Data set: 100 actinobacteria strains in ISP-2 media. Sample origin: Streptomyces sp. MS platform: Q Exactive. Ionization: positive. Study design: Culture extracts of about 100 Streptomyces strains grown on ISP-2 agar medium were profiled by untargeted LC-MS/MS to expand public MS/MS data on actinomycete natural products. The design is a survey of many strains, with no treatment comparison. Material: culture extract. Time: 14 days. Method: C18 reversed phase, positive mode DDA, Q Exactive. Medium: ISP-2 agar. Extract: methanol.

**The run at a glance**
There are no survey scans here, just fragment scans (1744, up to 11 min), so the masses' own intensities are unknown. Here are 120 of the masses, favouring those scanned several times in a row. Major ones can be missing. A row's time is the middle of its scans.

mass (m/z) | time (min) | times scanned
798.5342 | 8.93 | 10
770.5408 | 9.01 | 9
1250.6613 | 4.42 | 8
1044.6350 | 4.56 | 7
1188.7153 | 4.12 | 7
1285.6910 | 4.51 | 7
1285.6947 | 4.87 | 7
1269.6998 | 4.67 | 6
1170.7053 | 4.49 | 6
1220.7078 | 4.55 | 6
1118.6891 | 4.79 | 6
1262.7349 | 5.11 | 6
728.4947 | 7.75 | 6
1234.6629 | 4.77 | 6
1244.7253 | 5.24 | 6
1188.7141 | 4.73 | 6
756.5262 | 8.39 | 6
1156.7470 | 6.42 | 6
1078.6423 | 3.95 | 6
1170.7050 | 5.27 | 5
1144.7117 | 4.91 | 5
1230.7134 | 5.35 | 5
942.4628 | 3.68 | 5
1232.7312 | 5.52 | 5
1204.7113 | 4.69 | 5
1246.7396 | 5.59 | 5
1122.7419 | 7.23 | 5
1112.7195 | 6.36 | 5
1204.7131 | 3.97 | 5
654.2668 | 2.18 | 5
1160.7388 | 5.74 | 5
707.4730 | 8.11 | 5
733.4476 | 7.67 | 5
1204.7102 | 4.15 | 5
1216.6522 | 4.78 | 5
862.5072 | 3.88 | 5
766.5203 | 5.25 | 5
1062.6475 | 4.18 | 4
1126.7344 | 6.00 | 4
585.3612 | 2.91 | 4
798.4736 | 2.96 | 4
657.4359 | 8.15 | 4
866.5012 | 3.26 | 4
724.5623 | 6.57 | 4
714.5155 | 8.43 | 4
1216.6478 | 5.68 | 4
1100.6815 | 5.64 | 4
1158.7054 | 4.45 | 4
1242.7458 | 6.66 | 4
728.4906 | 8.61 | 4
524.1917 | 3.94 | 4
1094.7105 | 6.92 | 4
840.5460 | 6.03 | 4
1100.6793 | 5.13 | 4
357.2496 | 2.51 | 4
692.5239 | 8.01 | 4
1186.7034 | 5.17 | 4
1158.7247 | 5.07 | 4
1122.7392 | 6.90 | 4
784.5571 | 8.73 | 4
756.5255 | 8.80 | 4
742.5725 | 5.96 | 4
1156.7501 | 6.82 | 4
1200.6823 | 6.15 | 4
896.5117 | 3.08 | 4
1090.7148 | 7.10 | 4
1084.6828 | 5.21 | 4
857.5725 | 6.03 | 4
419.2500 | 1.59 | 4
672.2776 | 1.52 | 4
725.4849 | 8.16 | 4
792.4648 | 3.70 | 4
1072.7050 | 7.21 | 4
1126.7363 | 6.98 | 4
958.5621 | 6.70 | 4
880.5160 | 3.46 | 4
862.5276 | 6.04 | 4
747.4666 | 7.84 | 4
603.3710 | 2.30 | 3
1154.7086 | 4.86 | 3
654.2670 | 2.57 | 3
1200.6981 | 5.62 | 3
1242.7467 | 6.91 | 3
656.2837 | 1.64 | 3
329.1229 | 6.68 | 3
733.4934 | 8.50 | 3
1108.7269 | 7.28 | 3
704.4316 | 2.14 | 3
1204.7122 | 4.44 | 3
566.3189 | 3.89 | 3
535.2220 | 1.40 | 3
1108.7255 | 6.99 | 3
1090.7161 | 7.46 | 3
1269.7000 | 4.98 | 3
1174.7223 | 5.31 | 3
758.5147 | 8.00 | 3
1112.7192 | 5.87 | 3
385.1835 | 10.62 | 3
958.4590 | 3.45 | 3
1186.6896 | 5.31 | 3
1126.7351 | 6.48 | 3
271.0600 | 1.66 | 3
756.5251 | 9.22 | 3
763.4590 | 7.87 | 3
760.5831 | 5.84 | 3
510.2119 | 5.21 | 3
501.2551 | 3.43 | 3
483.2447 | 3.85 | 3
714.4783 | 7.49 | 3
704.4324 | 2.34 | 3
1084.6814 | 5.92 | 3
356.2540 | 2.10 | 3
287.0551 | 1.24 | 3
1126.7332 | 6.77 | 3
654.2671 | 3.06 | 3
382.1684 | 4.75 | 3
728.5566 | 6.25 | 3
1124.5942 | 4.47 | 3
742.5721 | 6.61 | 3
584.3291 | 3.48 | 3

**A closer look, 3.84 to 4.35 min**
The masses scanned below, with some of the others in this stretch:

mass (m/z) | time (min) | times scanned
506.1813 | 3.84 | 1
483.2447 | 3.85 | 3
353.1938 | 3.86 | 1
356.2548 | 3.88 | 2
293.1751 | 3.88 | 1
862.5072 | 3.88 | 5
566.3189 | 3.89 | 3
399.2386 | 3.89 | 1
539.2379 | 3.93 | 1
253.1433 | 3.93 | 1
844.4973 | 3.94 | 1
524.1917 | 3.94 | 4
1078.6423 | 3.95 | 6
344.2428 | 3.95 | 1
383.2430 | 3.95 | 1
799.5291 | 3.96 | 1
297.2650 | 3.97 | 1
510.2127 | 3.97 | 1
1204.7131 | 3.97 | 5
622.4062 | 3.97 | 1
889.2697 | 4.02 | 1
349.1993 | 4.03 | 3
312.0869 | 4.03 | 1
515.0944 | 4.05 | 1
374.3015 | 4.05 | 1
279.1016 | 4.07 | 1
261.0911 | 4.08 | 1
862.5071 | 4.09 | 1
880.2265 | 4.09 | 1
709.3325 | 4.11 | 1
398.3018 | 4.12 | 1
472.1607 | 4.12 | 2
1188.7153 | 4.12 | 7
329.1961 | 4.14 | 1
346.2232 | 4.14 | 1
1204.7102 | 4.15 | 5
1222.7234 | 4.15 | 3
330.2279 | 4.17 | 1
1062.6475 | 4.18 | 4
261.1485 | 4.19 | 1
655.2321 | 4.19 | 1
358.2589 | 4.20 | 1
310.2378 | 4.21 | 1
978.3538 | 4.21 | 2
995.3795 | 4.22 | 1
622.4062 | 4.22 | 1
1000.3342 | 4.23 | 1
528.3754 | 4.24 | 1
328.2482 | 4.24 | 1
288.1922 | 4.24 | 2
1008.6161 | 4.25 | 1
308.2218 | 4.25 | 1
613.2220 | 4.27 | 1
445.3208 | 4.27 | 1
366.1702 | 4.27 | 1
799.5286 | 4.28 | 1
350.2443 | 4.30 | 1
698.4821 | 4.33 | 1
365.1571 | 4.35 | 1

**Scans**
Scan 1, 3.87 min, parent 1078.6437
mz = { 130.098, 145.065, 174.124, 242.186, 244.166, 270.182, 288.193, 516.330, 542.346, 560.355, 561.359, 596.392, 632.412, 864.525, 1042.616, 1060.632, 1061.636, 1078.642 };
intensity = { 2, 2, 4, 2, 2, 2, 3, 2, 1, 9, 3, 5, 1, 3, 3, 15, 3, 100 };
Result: Neutral losses: H2O to 1060.632. By mass alone: 130.098 C5H12N3O+. No formula scored well. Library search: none.

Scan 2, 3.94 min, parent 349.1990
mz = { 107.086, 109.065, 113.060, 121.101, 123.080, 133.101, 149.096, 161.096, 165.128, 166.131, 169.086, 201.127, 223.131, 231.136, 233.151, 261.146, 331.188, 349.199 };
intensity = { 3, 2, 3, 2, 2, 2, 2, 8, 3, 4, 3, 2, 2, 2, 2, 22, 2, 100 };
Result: Tentative composition C18H30NaO5+.
Assigned peaks: 349.199 C18H30NaO5+ precursor; 331.188 C18H28NaO4+ (H2O lost); 261.146 C14H22NaO3+ (C4H8O2 lost); 233.151 C13H22NaO2+ (C5H8O3 lost); 231.136 C13H20NaO2+ (C5H10O3 lost); 223.131 C11H20NaO3+ (C7H10O2 lost); 169.086 C9H13O3+ (C9H17NaO2 lost); 165.128 C11H17O+ (C7H13NaO4 lost); 161.096 C11H13O+; 149.096 C10H13O+; 133.101 C10H13+; 123.080 C8H11O+; 121.101 C9H13+; 113.060 C6H9O2+; 109.065 C7H9O+; 107.086 C8H11+

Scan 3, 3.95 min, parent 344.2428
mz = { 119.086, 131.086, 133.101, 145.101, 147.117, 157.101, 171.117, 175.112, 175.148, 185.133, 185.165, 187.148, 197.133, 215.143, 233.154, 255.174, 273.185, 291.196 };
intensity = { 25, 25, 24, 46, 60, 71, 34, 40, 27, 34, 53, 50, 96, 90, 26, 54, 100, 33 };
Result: Tentative composition C18H34NO5+.
Assigned peaks: 291.196 C18H27O3+ (2 H2O + NH3 lost); 273.185 C18H25O2+; 255.174 C18H23O+; 233.154 C15H21O2+; 215.143 C15H19O+; 197.133 C15H17+; 187.148 C14H19+; 185.133 C14H17+; 175.148 C13H19+; 175.112 C12H15O+; 171.117 C13H15+; 157.101 C12H13+; 147.117 C11H15+; 145.101 C11H13+; 133.101 C10H13+; 131.086 C10H11+; 119.086 C9H11+

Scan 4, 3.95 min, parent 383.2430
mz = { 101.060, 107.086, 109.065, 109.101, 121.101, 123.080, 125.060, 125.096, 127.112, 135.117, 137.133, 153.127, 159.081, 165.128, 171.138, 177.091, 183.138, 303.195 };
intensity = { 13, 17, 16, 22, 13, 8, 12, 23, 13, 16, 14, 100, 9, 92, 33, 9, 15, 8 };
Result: Level 3: C21H34O6 | [M+H]+ | Pteridic Acid F or isomer | CCC1C(O)CC2(OC1C)OC(C(C)C=CC=CC(=O)O)C(C)C(O)C2C Ambiguous: CCC1C(O)CC2(OC1C)OC(C(C)=CC=CCC(=O)O)C(C)C(O)C2C fits too.
Assigned peaks: 303.195 C19H27O3+; 183.138 C11H19O2+; 177.091 C11H13O2+; 171.138 C10H19O2+; 165.128 C11H17O+; 159.081 C11H11O+; 153.127 C10H17O+; 137.133 C10H17+; 135.117 C10H15+; 127.112 C8H15O+; 125.096 C8H13O+; 125.060 C7H9O2+; 121.101 C9H13+; 109.101 C8H13+; 109.065 C7H9O+; 107.086 C8H11+; 101.060 C5H9O2+

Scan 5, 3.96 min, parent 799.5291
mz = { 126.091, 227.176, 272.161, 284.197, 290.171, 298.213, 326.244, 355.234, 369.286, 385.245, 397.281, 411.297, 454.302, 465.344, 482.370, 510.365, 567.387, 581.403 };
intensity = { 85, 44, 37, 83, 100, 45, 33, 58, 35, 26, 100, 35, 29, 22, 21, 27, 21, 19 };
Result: By mass alone: 126.091 C7H12NO+. No formula scored well. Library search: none.

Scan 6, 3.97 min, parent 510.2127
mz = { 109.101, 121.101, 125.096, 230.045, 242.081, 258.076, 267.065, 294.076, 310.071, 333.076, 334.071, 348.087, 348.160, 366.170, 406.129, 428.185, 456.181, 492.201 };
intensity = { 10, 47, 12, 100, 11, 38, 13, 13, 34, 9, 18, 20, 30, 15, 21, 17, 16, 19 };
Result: C28H31NO8, [M+H]+: Hygrocin D or an isomer (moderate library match). Cc1cc2c3c(c1O)C(=O)CCC(CC)C=CC(O)C(C)OC(=O)C(C)=CC1C(=O)NC(=CC3=O)C21O.
Assigned peaks: 492.201 C28H30NO7+ (H2O lost); 456.181 C28H26NO5+ (3 H2O lost); 428.185 C27H26NO4+; 406.129 C23H20NO6+ (C5H12O2 lost); 366.170 C22H24NO4+ (C6H8O4 lost); 348.160 C22H22NO3+ (C6H10O5 lost); 348.087 C20H14NO5+ (C8H18O3 lost); 334.071 C19H12NO5+ (C9H20O3 lost); 310.071 C17H12NO5+; 294.076 C17H12NO4+; 267.065 C16H11O4+; 258.076 C14H12NO4+; 242.081 C14H12NO3+; 230.045 C12H8NO4+; 121.101 C9H13+

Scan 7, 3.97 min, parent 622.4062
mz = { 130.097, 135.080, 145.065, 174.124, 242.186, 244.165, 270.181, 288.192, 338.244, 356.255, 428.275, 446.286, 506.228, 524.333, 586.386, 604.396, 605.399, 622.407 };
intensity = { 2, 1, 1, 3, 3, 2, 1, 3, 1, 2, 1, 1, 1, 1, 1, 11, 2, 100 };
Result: Tentative composition C33H56N3O8+.
Assigned peaks: 622.407 C33H56N3O8+ precursor; 604.396 C33H54N3O7+ (H2O lost); 586.386 C33H52N3O6+ (2 H2O lost); 524.333 C27H46N3O7+ (C6H10O lost); 446.286 C21H40N3O7+ (C12H16O lost); 428.275 C21H38N3O6+ (C12H18O2 lost); 356.255 C18H34N3O4+; 338.244 C18H32N3O3+; 288.192 C13H26N3O4+; 270.181 C13H24N3O3+; 244.165 C11H22N3O3+; 242.186 C12H24N3O2+; 174.124 C7H16N3O2+; 145.065 C10H9O+; 135.080 C9H11O+; 130.097 C5H12N3O+

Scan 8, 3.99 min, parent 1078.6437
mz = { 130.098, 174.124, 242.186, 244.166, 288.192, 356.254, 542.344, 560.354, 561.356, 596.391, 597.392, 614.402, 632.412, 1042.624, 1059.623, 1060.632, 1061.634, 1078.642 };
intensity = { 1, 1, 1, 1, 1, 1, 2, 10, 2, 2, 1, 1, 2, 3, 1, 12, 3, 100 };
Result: Neutral losses: H2O to 1060.632, 2 H2O to 1042.624. By mass alone: 174.124 C7H16N3O2+, 130.098 C5H12N3O+. No formula scored well. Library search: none.

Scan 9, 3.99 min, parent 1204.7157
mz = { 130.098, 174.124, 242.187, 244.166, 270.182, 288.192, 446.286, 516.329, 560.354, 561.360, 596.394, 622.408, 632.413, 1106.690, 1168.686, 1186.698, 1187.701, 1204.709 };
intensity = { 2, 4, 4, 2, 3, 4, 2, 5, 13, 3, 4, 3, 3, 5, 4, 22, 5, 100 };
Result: By mass alone: 174.124 C7H16N3O2+, 130.098 C5H12N3O+. No formula scored well. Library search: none.

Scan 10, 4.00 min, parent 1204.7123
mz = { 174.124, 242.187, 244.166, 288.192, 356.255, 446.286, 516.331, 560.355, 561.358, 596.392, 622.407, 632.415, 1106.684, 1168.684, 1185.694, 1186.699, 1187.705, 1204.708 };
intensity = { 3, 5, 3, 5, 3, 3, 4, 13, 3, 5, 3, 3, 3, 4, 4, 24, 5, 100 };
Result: Neutral losses: H2O to 1186.699. By mass alone: 174.124 C7H16N3O2+. No formula scored well. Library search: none.

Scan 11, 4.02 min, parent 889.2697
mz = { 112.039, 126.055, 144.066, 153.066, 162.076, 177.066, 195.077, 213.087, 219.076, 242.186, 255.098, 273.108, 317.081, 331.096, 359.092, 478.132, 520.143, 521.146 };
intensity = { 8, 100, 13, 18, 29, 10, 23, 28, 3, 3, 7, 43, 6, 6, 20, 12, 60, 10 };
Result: By mass alone: 162.076 C6H12NO4+, 153.066 C7H9N2O2+, 144.066 C6H10NO3+, 126.055 C6H8NO2+, 112.039 C5H6NO2+. No formula scored well. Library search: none.

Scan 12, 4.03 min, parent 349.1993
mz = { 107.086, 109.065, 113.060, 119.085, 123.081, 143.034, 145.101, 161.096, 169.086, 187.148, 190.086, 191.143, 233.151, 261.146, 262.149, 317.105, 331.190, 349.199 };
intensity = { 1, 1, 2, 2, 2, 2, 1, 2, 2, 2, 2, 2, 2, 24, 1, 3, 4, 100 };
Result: Neutral losses: H2O to 331.190. By mass alone: 169.086 C9H13O3+, 145.101 C11H13+, 143.034 C6H7O4+, 123.081 C8H11O+, 119.085 C9H11+, 113.060 C6H9O2+, 109.065 C7H9O+, 107.086 C8H11+. No formula scored well. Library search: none.

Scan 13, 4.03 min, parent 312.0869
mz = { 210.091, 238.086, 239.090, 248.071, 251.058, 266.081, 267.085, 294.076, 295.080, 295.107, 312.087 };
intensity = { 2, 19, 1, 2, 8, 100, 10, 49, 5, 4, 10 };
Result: Ion C17H14NO5+, likely [M+H]+ of C17H13NO5; structure open.
Assigned peaks: 312.087 C17H14NO5+ precursor; 294.076 C17H12NO4+ (H2O lost); 266.081 C16H12NO3+ (CH2O2 lost); 238.086 C15H12NO2+ (C2H2O3 lost)

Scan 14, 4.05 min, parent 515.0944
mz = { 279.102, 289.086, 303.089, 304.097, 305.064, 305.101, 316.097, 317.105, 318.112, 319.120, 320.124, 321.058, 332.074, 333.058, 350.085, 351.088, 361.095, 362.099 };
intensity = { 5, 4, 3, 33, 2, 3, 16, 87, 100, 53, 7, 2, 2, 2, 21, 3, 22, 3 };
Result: Candidate ion formulas, none certain: C24H23N2O7S2+, score 0.29. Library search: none.

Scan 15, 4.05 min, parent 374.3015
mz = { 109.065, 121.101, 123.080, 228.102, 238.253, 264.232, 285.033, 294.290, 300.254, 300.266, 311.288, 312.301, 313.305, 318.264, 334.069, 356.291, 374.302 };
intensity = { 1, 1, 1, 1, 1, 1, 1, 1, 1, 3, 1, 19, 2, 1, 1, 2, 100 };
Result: Neutral losses: H2O to 356.291. By mass alone: 121.101 C9H13+. Candidate ion formulas, none certain: C19H40N3O4+, score 0.29. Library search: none.

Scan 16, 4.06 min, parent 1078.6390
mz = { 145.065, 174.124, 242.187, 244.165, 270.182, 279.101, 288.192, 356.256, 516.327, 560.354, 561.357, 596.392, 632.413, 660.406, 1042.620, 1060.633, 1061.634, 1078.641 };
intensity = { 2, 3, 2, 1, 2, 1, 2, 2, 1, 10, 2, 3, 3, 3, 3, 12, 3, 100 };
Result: Neutral losses: 2 H2O to 1042.620. No formula scored well. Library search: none.

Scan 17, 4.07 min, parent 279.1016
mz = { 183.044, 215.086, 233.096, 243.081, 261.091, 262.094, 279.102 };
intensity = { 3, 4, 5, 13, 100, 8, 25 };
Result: Composition C18H15O3+; not identified further.
Assigned peaks: 279.102 C18H15O3+ precursor; 261.091 C18H13O2+ (H2O lost); 243.081 C18H11O+ (2 H2O lost); 233.096 C17H13O+ (CH2O2 lost)

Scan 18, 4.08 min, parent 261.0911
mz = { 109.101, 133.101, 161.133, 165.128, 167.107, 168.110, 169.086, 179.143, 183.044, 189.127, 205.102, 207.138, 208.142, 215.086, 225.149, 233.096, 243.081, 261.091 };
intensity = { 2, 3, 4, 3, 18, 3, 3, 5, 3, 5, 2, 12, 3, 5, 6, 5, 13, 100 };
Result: Composition C18H13O2+; not identified further. A better scan would help confirm this.

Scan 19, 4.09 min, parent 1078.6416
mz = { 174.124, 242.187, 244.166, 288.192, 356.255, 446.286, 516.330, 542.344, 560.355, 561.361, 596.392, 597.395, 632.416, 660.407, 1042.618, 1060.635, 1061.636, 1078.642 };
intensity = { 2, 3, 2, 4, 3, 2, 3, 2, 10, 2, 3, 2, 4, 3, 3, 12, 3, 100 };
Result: Neutral losses: 2 H2O to 1042.618. By mass alone: 174.124 C7H16N3O2+. No formula scored well. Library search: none.

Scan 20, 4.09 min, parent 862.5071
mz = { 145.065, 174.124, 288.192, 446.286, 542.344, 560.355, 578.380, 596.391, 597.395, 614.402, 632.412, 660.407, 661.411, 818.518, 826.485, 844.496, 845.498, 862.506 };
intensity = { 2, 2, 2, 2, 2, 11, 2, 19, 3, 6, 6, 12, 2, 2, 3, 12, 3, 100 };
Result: Neutral losses: H2O to 844.496, 2 H2O to 826.485, CO2 to 818.518. By mass alone: 174.124 C7H16N3O2+. No formula scored well. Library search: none.

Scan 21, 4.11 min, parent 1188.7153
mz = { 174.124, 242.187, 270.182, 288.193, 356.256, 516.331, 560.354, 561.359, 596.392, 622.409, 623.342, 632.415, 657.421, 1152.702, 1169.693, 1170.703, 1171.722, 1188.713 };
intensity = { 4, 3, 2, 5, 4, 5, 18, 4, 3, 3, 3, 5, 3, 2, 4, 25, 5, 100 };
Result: Neutral losses: H2O to 1170.703. No formula scored well. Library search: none.

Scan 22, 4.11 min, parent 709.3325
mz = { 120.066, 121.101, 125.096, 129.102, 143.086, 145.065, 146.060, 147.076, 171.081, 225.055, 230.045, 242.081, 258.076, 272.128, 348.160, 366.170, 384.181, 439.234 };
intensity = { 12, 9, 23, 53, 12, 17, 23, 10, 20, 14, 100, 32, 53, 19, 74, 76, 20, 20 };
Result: By mass alone: 147.076 C5H11N2O3+, 143.086 C11H11+, 129.102 C6H13N2O+, 125.096 C8H13O+, 121.101 C9H13+, 120.066 C4H10NO3+. Candidate ion formulas, none certain: C38H49N2O11+, score 0.20. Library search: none.

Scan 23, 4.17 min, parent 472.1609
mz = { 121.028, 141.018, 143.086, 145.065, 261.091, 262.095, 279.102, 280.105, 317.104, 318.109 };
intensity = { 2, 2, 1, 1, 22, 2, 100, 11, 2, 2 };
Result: Ion C24H26NO9+, likely [M+NH4]+ of C24H22O9; structure open.
Assigned peaks: 279.102 C18H15O3+ (C6H11NO6 lost); 261.091 C18H13O2+
Chance of each structure for C24H22O9 [M+NH4]+: O=C(O)C1OC(Oc2cc(-c3ccccc3)c(O)c(O)c2-c2ccccc2)C(O)C(O)C1O (0.17); Echoside C, O=C(O)C1OC(Oc2c(-c3ccccc3)cc(O)c(-c3ccccc3)c2O)C(O)C(O)C1O (0.13); other (0.70)

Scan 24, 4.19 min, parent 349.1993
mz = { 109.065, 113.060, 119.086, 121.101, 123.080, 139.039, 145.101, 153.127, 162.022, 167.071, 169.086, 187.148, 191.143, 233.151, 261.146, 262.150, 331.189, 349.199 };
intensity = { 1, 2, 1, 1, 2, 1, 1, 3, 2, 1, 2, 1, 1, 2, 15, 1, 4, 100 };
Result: Neutral losses: H2O to 331.189. By mass alone: 167.071 C9H11O3+, 153.127 C10H17O+, 145.101 C11H13+, 139.039 C7H7O3+, 123.080 C8H11O+, 121.101 C9H13+, 119.086 C9H11+, 113.060 C6H9O2+, 109.065 C7H9O+. Candidate ion formulas, none certain: C18H30NaO5+, score 0.20. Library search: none.

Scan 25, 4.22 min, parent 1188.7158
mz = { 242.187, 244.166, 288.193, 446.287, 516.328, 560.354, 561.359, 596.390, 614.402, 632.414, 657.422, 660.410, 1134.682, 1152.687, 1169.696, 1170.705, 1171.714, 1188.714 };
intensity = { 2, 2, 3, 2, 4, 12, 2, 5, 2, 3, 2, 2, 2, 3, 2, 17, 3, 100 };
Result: Neutral losses: H2O to 1170.705. No formula scored well. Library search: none.

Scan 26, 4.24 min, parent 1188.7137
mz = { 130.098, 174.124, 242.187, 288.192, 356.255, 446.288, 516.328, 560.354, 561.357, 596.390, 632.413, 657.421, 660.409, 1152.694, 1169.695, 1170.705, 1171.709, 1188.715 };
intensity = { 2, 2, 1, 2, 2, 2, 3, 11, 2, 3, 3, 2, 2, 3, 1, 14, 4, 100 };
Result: Neutral losses: H2O to 1170.705, 2 H2O to 1152.694. By mass alone: 130.098 C5H12N3O+. No formula scored well. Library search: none.

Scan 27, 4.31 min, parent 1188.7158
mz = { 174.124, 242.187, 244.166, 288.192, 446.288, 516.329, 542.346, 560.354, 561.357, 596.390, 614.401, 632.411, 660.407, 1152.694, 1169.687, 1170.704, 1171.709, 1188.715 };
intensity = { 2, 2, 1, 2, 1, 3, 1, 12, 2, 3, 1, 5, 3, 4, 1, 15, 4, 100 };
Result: Neutral losses: H2O to 1170.704, 2 H2O to 1152.694. By mass alone: 174.124 C7H16N3O2+. No formula scored well. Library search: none.

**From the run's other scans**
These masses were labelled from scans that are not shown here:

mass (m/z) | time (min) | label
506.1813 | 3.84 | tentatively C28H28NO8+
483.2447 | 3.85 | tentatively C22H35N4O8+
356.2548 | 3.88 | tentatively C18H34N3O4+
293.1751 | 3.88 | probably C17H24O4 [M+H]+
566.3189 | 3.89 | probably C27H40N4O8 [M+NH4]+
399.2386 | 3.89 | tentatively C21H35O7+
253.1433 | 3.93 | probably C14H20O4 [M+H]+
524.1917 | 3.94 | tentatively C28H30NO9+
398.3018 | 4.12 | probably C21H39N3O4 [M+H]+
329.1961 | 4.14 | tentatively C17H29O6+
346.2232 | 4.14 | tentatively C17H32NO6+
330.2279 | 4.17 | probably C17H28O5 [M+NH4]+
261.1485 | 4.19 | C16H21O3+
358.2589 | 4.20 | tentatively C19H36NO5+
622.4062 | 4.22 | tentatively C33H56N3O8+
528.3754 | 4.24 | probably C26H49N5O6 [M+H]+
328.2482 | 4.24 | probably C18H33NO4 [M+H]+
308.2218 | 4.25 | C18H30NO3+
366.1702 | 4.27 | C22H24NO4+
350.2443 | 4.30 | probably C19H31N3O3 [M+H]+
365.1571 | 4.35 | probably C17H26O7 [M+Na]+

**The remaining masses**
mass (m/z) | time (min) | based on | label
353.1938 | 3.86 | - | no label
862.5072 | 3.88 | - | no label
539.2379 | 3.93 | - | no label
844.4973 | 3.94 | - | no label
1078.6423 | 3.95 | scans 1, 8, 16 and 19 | no label
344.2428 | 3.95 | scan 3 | tentatively C18H34NO5+
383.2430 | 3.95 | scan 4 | tentatively Pteridic Acid F or an isomer, C21H34O6 [M+H]+
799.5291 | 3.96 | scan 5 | no label
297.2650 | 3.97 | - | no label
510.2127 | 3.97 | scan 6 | tentatively Hygrocin D or an isomer, C28H31NO8 [M+H]+
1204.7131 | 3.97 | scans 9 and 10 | no label
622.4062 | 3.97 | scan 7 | tentatively C33H56N3O8+
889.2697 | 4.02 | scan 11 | no label
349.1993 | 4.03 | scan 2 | tentatively C18H30NaO5+
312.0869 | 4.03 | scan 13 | probably C17H13NO5 [M+H]+
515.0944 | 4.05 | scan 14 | no label
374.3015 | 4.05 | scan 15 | no label
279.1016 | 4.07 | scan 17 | C18H15O3+
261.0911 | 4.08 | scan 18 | probably C18H13O2+
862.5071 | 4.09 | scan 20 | no label
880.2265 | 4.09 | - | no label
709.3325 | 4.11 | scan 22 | no label
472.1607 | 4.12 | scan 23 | probably C24H22O9 [M+NH4]+
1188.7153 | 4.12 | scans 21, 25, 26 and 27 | no label
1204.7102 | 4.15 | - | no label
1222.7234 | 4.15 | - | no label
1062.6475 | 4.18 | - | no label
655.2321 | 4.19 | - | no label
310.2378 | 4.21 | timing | probably [M+H-H2O]+ of the molecule that gives 328.2482 (C18H33NO4)
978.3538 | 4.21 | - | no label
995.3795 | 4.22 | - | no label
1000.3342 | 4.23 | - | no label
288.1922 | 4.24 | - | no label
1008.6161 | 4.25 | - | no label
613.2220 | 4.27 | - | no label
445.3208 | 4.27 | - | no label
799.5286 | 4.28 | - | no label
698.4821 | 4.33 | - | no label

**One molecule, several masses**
- At 4.24 min, 2 masses probably come from one molecule, C18H33NO4: 328.2482 [M+H]+ and 310.2378 [M+H-H2O]+.